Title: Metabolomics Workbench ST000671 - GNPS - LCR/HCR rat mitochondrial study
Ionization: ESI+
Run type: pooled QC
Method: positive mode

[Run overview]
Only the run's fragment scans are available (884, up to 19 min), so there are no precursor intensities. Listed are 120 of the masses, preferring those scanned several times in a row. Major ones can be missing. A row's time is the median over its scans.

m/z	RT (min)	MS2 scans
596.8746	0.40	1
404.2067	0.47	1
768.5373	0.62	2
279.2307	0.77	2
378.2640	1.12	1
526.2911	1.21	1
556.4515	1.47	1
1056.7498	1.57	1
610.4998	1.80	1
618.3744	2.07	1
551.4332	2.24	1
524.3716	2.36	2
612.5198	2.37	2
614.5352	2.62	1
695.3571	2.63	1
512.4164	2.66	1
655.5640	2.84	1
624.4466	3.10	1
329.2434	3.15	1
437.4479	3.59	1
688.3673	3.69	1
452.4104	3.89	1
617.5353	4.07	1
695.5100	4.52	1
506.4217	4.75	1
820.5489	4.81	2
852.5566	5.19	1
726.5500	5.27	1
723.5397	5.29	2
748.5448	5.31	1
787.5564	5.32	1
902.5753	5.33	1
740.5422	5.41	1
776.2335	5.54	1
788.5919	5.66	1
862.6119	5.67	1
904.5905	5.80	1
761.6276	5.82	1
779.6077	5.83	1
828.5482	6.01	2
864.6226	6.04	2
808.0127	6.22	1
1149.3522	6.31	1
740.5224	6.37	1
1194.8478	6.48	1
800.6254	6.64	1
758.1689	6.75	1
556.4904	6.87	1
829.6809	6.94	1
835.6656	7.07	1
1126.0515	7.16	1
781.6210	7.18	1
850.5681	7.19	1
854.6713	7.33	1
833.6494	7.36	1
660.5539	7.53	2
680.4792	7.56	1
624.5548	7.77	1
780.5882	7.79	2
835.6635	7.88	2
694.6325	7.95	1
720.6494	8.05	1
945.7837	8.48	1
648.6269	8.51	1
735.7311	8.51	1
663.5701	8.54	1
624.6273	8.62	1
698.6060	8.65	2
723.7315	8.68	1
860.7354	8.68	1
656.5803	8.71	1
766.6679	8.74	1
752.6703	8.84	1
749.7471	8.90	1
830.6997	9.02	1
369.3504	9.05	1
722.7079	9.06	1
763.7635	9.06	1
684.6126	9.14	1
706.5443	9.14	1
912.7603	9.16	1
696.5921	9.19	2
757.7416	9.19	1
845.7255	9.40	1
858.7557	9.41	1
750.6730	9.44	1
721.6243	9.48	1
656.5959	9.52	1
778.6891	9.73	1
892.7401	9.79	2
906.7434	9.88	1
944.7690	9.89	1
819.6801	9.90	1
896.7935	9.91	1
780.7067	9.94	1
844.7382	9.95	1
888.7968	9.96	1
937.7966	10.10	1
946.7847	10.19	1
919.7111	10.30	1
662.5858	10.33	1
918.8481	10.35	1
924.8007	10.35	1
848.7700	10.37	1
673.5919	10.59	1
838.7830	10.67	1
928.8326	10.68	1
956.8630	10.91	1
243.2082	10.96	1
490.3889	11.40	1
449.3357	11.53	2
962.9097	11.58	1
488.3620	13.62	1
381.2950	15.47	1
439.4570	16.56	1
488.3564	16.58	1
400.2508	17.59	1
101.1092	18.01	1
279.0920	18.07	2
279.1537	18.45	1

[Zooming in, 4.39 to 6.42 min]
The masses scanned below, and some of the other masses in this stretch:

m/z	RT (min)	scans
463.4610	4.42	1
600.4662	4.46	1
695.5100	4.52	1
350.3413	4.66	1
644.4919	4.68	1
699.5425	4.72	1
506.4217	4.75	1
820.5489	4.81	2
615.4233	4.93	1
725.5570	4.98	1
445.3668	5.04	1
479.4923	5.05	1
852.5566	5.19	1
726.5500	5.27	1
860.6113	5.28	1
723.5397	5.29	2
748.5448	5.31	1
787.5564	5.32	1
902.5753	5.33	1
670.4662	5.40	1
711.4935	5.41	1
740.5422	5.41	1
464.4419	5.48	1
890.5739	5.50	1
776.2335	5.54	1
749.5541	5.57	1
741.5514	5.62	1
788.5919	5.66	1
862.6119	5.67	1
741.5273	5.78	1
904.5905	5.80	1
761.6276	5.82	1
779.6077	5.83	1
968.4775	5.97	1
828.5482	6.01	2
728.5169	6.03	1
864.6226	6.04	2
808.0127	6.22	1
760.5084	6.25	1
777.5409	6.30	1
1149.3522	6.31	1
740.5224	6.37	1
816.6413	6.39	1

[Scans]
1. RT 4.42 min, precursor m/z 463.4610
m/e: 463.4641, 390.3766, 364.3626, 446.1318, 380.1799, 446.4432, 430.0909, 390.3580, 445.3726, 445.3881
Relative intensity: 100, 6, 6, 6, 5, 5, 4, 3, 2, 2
Best ion formula, uncertain: C30H59N2O+.

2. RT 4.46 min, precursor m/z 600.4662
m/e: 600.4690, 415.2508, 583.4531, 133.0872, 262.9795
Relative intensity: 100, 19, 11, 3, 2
Best ion formula, uncertain: C30H66NO10+.

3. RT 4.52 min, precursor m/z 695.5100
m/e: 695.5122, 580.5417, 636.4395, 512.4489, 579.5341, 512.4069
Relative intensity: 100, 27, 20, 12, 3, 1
The ion is C37H73N2NaO6P+.
Fragment ions: m/z 636.4395 C34H64NNaO6P+ (loss of C3H9N); m/z 695.5122 C37H73N2NaO6P+ (precursor)

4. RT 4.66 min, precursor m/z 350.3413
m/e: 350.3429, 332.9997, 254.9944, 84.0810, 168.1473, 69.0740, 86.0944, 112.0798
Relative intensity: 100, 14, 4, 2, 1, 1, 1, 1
Best ion formula, uncertain: C23H44NO+. This spectrum alone may not be enough to confirm it.

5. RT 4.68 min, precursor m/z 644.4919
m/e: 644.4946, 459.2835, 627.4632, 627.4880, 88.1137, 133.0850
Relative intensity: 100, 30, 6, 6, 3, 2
Best ion formula, uncertain: C32H70NO11+. A better scan would help confirm this.
Fragment ions: m/z 459.2835 C20H43O11+; m/z 644.4946 C32H70NO11+ (precursor)
Possible structures for C32H66O11 [M+NH4]+ (probability): CCCCCCCCCCCCOCCOCCOCCOCCOCCOCCOCCOCCOCCOCCO: 0.23; other: 0.77

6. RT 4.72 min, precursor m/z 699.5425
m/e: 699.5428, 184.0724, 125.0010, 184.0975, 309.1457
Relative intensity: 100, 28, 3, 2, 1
Best ion formula, uncertain: C39H76N2O6P+.

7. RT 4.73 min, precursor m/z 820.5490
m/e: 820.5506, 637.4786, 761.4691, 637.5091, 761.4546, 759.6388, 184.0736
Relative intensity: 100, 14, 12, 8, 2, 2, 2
Likely formula C44H80NO9P ([M+Na]+, ion C44H80NNaO9P+).
Fragment ions: m/z 637.4786 C41H66O3P+; m/z 820.5506 C44H80NNaO9P+ (precursor)

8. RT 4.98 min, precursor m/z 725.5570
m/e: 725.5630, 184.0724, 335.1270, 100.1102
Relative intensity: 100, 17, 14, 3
Best ion formula, uncertain: C41H78N2O6P+. A better scan would help confirm this.

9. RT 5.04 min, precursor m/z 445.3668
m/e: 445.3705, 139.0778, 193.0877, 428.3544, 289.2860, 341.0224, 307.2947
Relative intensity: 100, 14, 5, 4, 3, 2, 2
Best ion formula, uncertain: C29H49O3+. This spectrum alone may not be enough to confirm it.

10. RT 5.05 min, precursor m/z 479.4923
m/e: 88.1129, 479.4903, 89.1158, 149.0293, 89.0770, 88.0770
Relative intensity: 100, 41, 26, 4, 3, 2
Low-mass fragments fit 88.1129 C5H14N+. Candidate ion formulas, none certain: C31H63N2O+, score 0.33. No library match.

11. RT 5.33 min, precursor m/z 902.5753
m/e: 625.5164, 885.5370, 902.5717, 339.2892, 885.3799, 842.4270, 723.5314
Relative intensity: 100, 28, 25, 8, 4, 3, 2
The ion is C47H85NO13P+. A better scan would help confirm this.
Fragment ions: m/z 339.2892 C21H39O3+; m/z 902.5717 C47H85NO13P+ (precursor)

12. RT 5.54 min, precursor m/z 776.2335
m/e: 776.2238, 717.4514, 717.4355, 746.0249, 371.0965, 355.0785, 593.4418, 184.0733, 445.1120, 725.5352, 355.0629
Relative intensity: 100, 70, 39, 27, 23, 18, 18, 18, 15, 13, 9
Likely siloxane background ion. A better scan would help confirm this.

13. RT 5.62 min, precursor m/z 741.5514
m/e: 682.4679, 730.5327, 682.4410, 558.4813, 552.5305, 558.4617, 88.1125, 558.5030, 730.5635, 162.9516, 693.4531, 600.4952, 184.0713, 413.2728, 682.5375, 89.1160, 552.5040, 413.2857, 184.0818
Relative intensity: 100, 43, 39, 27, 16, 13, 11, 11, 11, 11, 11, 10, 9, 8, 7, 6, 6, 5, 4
Best ion formula, uncertain: C39H79N2NaO7P+. A better scan would help confirm this.

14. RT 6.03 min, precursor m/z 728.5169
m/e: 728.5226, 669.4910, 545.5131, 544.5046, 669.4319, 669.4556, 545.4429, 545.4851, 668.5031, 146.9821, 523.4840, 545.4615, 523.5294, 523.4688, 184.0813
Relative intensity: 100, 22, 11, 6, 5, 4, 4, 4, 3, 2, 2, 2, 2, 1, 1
Best ion formula, uncertain: C38H76NNaO8P+. This spectrum alone may not be enough to confirm it.
Fragment ions: m/z 146.9821 C2H5NaO4P+; m/z 545.4615 C35H61O4+; m/z 545.5131 C33H69O5+; m/z 669.4910 C38H70O7P+; m/z 728.5226 C38H76NNaO8P+ (precursor)

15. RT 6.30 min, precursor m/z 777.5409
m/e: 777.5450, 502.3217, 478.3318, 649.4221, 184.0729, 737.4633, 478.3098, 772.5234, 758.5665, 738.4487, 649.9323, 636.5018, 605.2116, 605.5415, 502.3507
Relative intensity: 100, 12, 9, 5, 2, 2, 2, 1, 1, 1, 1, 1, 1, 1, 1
Best ion formula, uncertain: C45H78O8P+. This ion alone may not settle the call.
Fragment ions: m/z 502.3217 C30H47O4P+•; m/z 649.4221 C37H62O7P+; m/z 777.5450 C45H78O8P+ (precursor)

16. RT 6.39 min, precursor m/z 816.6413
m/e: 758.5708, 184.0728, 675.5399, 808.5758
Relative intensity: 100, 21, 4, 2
Likely formula C46H90NO8P ([M+H]+, ion C46H91NO8P+). Likely class: Glycerophospholipids.
Fragment ions: m/z 758.5708 C42H81NO8P+ (loss of C4H10)

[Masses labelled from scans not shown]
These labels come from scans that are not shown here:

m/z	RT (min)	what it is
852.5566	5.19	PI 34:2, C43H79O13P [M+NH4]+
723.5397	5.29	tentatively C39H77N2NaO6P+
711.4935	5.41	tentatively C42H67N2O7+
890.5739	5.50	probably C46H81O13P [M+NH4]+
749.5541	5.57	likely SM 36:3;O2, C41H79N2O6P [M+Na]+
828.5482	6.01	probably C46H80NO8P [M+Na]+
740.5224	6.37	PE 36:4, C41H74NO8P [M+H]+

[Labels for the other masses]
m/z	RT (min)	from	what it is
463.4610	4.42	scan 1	tentatively C30H59N2O+
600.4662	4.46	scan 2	tentatively C30H66NO10+
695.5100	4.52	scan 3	C37H73N2NaO6P+
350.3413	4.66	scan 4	tentatively C23H44NO+
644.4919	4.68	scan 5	tentatively C32H70NO11+
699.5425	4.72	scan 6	tentatively C39H76N2O6P+
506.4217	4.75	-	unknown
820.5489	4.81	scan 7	probably C44H80NO9P [M+Na]+
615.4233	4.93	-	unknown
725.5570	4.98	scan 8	tentatively C41H78N2O6P+
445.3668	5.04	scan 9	tentatively C29H49O3+
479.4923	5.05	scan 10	unknown
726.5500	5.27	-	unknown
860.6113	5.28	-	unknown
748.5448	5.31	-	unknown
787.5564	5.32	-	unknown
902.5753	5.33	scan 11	probably C47H85NO13P+
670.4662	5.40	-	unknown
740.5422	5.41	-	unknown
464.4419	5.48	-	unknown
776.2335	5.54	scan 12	probably a siloxane background ion
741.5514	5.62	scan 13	tentatively C39H79N2NaO7P+
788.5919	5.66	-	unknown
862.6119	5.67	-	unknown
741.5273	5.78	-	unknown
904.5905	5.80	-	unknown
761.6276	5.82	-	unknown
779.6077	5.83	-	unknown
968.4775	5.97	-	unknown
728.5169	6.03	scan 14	tentatively C38H76NNaO8P+
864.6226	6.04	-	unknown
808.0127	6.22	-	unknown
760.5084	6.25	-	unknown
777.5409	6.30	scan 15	tentatively C45H78O8P+
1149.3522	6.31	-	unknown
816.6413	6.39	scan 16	probably C46H90NO8P [M+H]+